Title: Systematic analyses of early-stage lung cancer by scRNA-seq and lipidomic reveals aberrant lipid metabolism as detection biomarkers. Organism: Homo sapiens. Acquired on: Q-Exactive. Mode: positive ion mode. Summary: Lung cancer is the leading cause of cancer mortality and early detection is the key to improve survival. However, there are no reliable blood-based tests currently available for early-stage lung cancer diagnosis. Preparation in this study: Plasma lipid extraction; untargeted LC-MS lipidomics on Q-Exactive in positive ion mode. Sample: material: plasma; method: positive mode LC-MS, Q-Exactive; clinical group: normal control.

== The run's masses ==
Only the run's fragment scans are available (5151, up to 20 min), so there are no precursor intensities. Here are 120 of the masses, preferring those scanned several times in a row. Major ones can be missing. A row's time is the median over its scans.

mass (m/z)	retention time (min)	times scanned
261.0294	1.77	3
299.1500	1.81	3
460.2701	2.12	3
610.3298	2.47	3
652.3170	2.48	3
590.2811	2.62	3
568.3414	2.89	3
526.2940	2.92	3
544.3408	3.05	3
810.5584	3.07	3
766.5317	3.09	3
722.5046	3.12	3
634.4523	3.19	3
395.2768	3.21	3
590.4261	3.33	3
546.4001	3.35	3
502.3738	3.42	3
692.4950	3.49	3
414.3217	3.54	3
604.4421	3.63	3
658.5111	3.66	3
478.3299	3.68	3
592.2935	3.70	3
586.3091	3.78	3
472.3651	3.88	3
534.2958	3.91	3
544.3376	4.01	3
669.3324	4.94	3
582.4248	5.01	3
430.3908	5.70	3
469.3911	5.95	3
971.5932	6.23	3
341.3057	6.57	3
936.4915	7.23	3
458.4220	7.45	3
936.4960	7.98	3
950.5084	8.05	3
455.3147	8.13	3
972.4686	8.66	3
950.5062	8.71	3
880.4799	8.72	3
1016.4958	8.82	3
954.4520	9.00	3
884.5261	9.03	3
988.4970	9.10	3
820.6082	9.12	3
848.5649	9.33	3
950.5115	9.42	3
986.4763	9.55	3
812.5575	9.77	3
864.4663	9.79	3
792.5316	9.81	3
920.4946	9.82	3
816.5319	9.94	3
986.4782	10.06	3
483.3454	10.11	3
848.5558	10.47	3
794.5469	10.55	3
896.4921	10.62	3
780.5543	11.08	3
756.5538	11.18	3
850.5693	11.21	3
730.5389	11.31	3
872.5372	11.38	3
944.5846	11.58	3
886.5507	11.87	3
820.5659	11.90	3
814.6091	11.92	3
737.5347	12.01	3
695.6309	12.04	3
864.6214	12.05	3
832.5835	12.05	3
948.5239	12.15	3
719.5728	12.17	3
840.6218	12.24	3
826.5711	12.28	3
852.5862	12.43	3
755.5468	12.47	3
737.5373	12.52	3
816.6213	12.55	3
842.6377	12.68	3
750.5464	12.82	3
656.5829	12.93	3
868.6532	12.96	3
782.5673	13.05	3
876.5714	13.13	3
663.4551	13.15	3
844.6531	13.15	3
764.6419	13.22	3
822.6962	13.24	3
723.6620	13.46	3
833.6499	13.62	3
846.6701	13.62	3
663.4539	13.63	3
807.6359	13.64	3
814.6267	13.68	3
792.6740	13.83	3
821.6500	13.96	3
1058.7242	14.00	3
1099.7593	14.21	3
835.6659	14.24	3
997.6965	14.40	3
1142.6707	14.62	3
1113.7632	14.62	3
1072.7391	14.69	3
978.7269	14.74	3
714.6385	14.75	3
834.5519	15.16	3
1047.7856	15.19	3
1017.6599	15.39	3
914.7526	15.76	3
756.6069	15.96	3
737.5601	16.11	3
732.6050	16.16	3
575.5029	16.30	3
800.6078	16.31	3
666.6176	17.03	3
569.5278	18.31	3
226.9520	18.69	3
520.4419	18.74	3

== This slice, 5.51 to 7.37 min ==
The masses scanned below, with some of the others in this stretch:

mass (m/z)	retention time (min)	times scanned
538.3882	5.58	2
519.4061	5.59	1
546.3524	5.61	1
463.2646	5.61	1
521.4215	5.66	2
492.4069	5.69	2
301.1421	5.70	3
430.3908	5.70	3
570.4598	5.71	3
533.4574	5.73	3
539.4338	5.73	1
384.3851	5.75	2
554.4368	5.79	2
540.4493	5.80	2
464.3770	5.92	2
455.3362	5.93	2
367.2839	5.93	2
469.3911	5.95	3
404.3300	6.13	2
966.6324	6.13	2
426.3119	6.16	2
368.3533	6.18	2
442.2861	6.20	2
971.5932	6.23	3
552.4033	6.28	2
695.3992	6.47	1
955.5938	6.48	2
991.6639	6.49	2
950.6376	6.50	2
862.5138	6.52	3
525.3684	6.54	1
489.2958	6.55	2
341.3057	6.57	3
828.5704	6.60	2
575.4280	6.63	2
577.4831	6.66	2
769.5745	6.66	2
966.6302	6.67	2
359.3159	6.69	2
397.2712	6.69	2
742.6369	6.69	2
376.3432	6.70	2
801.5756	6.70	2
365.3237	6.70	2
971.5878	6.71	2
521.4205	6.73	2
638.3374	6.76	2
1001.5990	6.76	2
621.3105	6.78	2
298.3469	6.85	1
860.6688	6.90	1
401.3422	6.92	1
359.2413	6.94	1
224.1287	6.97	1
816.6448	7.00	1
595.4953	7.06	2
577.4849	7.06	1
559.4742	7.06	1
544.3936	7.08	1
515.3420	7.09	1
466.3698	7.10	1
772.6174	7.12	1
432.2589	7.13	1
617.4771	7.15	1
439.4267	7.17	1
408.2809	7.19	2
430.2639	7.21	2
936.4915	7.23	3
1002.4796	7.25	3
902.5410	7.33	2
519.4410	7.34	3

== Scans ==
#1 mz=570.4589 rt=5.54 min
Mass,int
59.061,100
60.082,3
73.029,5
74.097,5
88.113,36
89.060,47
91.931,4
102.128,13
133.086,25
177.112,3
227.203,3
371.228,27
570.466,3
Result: Ion formula probably C29H64NO9+. This spectrum alone may not be enough to confirm it.
Peaks:
570.466 = C29H64NO9+ (precursor)
371.228 = C16H35O9+
133.086 = C6H13O3+
89.060 = C4H9O2+
73.029 = C3H5O2+

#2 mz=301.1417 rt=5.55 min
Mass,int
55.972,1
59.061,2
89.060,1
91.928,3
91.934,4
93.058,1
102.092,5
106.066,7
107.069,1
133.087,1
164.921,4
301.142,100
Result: Low-mass fragments fit 106.066 C7H8N+, 89.060 C4H9O2+, 59.061 C2H7N2+. No confident formula. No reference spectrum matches.

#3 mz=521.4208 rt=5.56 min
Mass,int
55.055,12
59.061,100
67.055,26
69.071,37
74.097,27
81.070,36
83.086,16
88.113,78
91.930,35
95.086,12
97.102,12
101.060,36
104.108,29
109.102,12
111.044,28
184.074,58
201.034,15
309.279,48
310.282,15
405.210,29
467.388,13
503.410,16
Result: Low-mass fragments fit 109.102 C8H13+, 104.108 C5H14NO+, 97.102 C7H13+, 95.086 C7H11+, 88.113 C5H14N+, 83.086 C6H11+, 81.070 C6H9+, 74.097 C4H12N+, 69.071 C5H9+, 67.055 C5H7+, 59.061 C2H7N2+, 55.055 C4H7+. No confident formula. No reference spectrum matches.

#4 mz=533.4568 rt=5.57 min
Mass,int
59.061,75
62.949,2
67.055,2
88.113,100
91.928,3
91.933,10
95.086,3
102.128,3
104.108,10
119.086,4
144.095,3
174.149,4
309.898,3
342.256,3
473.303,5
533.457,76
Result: Ion formula probably C32H62NaO4+. Another ion of the same compound would help confirm this. Some main peaks are unassigned, so the spectrum may be mixed.

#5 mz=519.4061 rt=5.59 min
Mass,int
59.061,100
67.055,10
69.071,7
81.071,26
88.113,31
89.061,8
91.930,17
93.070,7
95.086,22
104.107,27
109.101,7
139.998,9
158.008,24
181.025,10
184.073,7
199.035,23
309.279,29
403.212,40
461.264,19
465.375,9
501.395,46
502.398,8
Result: Mass differences fit H2O to 501.395. Low-mass fragments fit 109.101 C8H13+, 104.107 C5H14NO+, 95.086 C7H11+, 93.070 C7H9+, 89.061 C4H9O2+, 88.113 C5H14N+, 81.071 C6H9+, 69.071 C5H9+, 67.055 C5H7+, 59.061 C2H7N2+. No confident formula. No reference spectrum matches.

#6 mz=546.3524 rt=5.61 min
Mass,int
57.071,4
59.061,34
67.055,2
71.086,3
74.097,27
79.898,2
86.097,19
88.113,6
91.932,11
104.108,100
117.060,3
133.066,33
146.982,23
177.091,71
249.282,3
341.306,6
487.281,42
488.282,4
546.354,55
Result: A weak lead: LPC 18:0, C26H54NO7P, [M+Na]+. This scan alone may not settle the call.
Peaks:
546.354 = C26H54NNaO7P+ (precursor)
487.281 = C23H45NaO7P+
341.306 = C21H41O3+
177.091 = C11H13O2+
146.982 = C2H5NaO4P+
133.066 = C9H9O+
104.108 = C5H14NO+
88.113 = C5H14N+
86.097 = C5H12N+
74.097 = C4H12N+

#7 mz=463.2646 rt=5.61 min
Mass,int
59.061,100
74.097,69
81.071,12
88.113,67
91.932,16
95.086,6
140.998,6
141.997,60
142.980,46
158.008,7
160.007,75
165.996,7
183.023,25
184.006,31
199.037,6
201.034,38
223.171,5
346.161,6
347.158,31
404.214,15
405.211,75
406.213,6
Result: Low-mass fragments fit 95.086 C7H11+, 88.113 C5H14N+, 81.071 C6H9+, 74.097 C4H12N+, 59.061 C2H7N2+. Formula candidates: C25H39N2O4S+, score 0.08. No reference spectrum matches.

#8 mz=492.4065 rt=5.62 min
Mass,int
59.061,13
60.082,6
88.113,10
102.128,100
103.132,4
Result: Ion formula probably C30H54NO4+.
Peaks:
102.128 = C6H16N+
88.113 = C5H14N+
60.082 = C3H10N+

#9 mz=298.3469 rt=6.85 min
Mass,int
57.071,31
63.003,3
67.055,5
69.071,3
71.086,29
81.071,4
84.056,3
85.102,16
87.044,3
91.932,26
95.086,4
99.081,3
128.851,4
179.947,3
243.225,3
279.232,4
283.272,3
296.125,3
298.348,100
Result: Composition C20H44N+; not identified further. This scan alone may not settle the call.
Peaks:
298.348 = C20H44N+ (precursor)
85.102 = C6H13+
71.086 = C5H11+
69.071 = C5H9+
57.071 = C4H9+

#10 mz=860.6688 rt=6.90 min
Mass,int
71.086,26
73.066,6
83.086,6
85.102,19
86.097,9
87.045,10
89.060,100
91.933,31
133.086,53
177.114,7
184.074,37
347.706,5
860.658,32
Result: Low-mass fragments fit 89.060 C4H9O2+, 87.045 C4H7O2+, 86.097 C5H12N+, 85.102 C6H13+, 83.086 C6H11+, 71.086 C5H11+. No confident formula. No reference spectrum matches.

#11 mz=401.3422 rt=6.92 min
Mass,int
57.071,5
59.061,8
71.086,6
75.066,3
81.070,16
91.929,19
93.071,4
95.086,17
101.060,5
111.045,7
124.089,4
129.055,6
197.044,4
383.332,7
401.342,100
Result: Composition C27H45O2+; not identified further.
Peaks:
401.342 = C27H45O2+ (precursor)
383.332 = C27H43O+
111.045 = C6H7O2+
101.060 = C5H9O2+
95.086 = C7H11+
93.071 = C7H9+
81.070 = C6H9+
71.086 = C5H11+
57.071 = C4H9+

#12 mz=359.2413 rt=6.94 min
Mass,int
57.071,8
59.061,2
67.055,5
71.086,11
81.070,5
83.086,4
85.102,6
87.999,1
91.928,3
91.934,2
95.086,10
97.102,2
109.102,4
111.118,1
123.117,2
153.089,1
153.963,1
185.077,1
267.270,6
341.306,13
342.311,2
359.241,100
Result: Likely formula C17H36O6 ([M+Na]+, ion C17H36NaO6+). Another ion of the same compound would help confirm this.
Peaks:
359.241 = C17H36NaO6+ (precursor)
153.089 = C7H14NaO2+
123.117 = C9H15+
111.118 = C8H15+
109.102 = C8H13+
97.102 = C7H13+
95.086 = C7H11+
85.102 = C6H13+
83.086 = C6H11+
81.070 = C6H9+
71.086 = C5H11+
67.055 = C5H7+
57.071 = C4H9+

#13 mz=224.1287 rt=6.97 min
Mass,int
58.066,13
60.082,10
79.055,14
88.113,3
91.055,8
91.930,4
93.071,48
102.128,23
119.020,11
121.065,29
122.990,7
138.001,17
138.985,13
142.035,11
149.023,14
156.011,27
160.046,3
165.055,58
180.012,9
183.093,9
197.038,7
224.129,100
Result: Ion formula probably C12H18NO3+.
Peaks:
224.129 = C12H18NO3+ (precursor)
165.055 = C9H9O3+
121.065 = C8H9O+
93.071 = C7H9+
91.055 = C7H7+
88.113 = C5H14N+
79.055 = C6H7+
60.082 = C3H10N+
58.066 = C3H8N+

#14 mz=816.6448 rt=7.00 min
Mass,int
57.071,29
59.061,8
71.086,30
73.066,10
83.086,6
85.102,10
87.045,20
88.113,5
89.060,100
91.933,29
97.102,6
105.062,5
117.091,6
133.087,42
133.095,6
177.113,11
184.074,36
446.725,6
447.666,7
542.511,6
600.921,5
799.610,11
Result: Low-mass fragments fit 97.102 C7H13+, 89.060 C4H9O2+, 88.113 C5H14N+, 87.045 C4H7O2+, 85.102 C6H13+, 83.086 C6H11+, 71.086 C5H11+, 59.061 C2H7N2+, 57.071 C4H9+. No confident formula. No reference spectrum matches.

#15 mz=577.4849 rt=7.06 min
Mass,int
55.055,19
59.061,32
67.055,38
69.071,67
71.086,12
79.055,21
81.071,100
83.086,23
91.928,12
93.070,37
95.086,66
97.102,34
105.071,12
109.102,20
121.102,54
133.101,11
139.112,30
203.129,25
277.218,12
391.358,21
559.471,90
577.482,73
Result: A weak lead: FA 36:3;O4, C36H66O6, [M+H-H2O]+.
Peaks:
577.482 = C36H65O5+ (precursor)
391.358 = C26H47O2+
277.218 = C18H29O2+
203.129 = C10H19O4+
139.112 = C9H15O+
133.101 = C10H13+
121.102 = C9H13+
109.102 = C8H13+
105.071 = C8H9+
97.102 = C7H13+
95.086 = C7H11+
93.070 = C7H9+
83.086 = C6H11+
81.071 = C6H9+
79.055 = C6H7+
71.086 = C5H11+
69.071 = C5H9+
67.055 = C5H7+
55.055 = C4H7+

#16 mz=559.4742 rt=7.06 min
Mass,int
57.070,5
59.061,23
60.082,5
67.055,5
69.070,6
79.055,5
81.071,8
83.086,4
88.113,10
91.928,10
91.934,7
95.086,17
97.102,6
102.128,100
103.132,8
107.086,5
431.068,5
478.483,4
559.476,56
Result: Elutes with scan 15, and the two masses fit one molecule, C36H66O6, as [M+H-H2O]+ there and [M+H-2H2O]+ here. So this ion is probably C36H63O4+.

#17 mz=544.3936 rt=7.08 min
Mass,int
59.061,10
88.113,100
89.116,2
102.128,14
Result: Low-mass fragments fit 102.128 C6H16N+, 88.113 C5H14N+, 59.061 C2H7N2+. No confident formula. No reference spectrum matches.

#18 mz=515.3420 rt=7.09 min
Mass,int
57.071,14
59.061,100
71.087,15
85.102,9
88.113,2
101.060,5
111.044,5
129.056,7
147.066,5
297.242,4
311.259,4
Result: Low-mass fragments fit 85.102 C6H13+, 71.087 C5H11+, 59.061 C2H7N2+, 57.071 C4H9+. No confident formula. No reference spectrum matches.

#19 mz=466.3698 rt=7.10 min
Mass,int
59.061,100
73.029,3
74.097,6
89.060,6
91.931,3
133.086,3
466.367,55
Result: Low-mass fragments fit 89.060 C4H9O2+, 74.097 C4H12N+, 59.061 C2H7N2+. No confident formula. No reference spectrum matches.

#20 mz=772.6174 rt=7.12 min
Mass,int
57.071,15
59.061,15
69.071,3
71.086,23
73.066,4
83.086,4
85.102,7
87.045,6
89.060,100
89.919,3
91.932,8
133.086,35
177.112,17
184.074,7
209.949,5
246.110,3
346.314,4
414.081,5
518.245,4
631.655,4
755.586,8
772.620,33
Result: [M+NH4]+ of C40H82O12; a weak lead is CCCCCCCCCCCCCCCCCCOCCOCCOCCOCCOCCOCCOCCOCCOCCOCCOCCO or something close to it. Likely class: Organooxygen compounds.
Peaks:
772.620 = C40H86NO12+ (precursor)
177.112 = C8H17O4+
133.086 = C6H13O3+
89.060 = C4H9O2+
87.045 = C4H7O2+
85.102 = C6H13+
73.066 = C4H9O+
71.086 = C5H11+
57.071 = C4H9+

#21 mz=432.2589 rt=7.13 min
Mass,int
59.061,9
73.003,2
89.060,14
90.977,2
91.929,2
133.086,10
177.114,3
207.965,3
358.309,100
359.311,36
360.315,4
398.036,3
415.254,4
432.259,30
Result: Low-mass fragments fit 89.060 C4H9O2+, 59.061 C2H7N2+. No confident formula. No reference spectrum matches.

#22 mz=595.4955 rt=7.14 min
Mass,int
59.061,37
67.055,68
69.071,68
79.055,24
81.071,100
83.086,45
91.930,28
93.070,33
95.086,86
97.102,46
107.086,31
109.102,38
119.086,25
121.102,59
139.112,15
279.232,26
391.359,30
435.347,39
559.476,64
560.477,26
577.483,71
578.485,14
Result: Comes out with scan 15, and together they fit one molecule, C36H66O6, as [M+H-H2O]+ there and [M+H]+ here. The ion is then C36H67O6+.
Peaks:
577.483 = C36H65O5+
559.476 = C36H63O4+
435.347 = C27H47O4+
391.359 = C26H47O2+
279.232 = C18H31O2+
139.112 = C9H15O+
121.102 = C9H13+
119.086 = C9H11+
109.102 = C8H13+
107.086 = C8H11+
97.102 = C7H13+
95.086 = C7H11+
93.070 = C7H9+
83.086 = C6H11+
81.071 = C6H9+
79.055 = C6H7+
69.071 = C5H9+
67.055 = C5H7+

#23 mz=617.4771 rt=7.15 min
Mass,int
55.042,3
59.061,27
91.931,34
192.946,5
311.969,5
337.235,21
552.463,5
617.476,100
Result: Ion formula probably C36H66NaO6+. This scan alone may not settle the call.

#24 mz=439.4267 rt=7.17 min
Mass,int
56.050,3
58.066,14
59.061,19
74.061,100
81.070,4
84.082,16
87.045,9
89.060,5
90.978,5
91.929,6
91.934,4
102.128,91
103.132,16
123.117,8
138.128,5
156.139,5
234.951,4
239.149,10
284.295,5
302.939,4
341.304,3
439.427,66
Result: [M+H]+ of C27H54N2O2; a weak lead is CCCCCCCCCCCCCCCCCC(=O)NC1CC(C)(C)N(O)C(C)(C)C1 or something close to it.
Peaks:
439.427 = C27H55N2O2+ (precursor)
284.295 = C18H38NO+
156.139 = C9H18NO+
138.128 = C9H16N+
123.117 = C9H15+
102.128 = C6H16N+
87.045 = C4H7O2+
84.082 = C5H10N+
74.061 = C3H8NO+
59.061 = C2H7N2+
58.066 = C3H8N+

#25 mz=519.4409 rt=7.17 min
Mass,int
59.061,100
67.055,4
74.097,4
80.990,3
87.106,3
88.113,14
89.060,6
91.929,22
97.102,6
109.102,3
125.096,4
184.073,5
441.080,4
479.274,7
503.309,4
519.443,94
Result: Composition C31H60NaO4+; not identified further. Another ion of the same compound would help confirm this. Some main peaks are unassigned, so the spectrum may be mixed.

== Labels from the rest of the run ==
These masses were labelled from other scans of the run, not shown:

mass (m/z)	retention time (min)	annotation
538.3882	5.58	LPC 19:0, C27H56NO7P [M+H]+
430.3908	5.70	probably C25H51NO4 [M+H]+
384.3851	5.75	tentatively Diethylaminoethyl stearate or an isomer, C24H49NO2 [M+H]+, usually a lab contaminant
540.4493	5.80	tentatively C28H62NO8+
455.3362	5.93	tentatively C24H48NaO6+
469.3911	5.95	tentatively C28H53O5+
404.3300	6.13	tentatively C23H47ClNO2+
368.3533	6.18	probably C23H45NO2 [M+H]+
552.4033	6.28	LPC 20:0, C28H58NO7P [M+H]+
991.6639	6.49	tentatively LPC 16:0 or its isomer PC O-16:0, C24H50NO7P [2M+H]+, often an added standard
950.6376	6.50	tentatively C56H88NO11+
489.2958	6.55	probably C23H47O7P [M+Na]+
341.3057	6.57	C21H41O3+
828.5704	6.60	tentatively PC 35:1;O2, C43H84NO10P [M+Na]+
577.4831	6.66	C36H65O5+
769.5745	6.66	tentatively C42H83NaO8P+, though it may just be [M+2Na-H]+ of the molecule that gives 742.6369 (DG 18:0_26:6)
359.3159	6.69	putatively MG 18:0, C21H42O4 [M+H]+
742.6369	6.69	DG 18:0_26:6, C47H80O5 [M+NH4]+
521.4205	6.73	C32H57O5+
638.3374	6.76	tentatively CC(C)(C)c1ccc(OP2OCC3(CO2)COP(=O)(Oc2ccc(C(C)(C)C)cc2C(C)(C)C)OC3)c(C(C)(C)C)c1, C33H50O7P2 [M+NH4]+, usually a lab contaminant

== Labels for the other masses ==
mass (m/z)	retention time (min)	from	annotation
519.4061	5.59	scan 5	unknown
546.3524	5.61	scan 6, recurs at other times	tentatively LPC 18:0, C26H54NO7P [M+Na]+ (perhaps background, or a peak's tail)
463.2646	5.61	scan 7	unknown
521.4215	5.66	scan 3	unknown
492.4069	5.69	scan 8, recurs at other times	tentatively C30H54NO4+ (perhaps background, or a peak's tail)
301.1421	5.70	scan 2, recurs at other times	unknown (perhaps background, or a peak's tail)
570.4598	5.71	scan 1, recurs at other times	tentatively C29H64NO9+ (perhaps background, or a peak's tail)
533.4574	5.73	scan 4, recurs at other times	tentatively C32H62NaO4+ (the spectrum may be mixed) (perhaps background, or a peak's tail)
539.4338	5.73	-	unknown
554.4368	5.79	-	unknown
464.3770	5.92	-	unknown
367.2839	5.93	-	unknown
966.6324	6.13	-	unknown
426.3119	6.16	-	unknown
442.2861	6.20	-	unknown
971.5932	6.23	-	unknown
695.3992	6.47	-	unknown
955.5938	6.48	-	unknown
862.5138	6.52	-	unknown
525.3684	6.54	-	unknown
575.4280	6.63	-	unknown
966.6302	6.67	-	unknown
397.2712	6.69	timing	probably [M+K]+ of the molecule that gives 359.3159 (putatively MG 18:0)
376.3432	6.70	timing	probably [M+NH4]+ of the molecule that gives 359.3159 (putatively MG 18:0)
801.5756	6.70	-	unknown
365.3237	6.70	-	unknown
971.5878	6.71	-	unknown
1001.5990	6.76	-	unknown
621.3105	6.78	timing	probably [M+H]+ of the molecule that gives 638.3374 (C33H50O7P2), usually a lab contaminant
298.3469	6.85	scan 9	probably C20H44N+
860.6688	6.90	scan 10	unknown
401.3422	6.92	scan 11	C27H45O2+
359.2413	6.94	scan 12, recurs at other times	probably C17H36O6 [M+Na]+ (perhaps background, or a peak's tail)
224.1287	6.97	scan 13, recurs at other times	tentatively C12H18NO3+ (perhaps background, or a peak's tail)
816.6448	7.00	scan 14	unknown
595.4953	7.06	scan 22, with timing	probably [M+H]+ of the molecule that gives 577.4849 (tentatively FA 36:3;O4)
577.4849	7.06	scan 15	tentatively FA 36:3;O4, C36H66O6 [M+H-H2O]+
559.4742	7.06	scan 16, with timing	probably [M+H-2H2O]+ of the molecule that gives 577.4849 (tentatively FA 36:3;O4)
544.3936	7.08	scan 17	unknown
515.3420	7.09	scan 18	unknown
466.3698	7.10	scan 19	unknown
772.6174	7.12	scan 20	tentatively CCCCCCCCCCCCCCCCCCOCCOCCOCCOCCOCCOCCOCCOCCOCCOCCOCCO or an isomer, C40H82O12 [M+NH4]+, usually a lab contaminant
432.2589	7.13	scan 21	unknown
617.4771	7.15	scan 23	tentatively C36H66NaO6+
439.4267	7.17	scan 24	tentatively CCCCCCCCCCCCCCCCCC(=O)NC1CC(C)(C)N(O)C(C)(C)C1 or an isomer, C27H54N2O2 [M+H]+, usually a lab contaminant
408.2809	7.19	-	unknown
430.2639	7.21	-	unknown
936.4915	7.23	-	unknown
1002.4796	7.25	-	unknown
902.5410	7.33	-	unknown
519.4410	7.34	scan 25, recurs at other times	probably C31H60NaO4+ (the spectrum may be mixed) (perhaps background, or a peak's tail)

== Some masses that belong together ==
- At 6.69 min, 3 masses probably come from one molecule, putatively MG 18:0 (C21H42O4): 359.3159 [M+H]+, 376.3432 [M+NH4]+ and 397.2712 [M+K]+.
- At 6.76 min, 2 masses probably come from one molecule, tentatively CC(C)(C)c1ccc(OP2OCC3(CO2)COP(=O)(Oc2ccc(C(C)(C)C)cc2C(C)(C)C)OC3)c(C(C)(C)C)c1 (C33H50O7P2), usually a lab contaminant: 638.3374 [M+NH4]+ and 621.3105 [M+H]+.
- At 7.06 min, 3 masses probably come from one molecule, tentatively FA 36:3;O4 (C36H66O6): 577.4849 [M+H-H2O]+, 595.4953 [M+H]+ and 559.4742 [M+H-2H2O]+.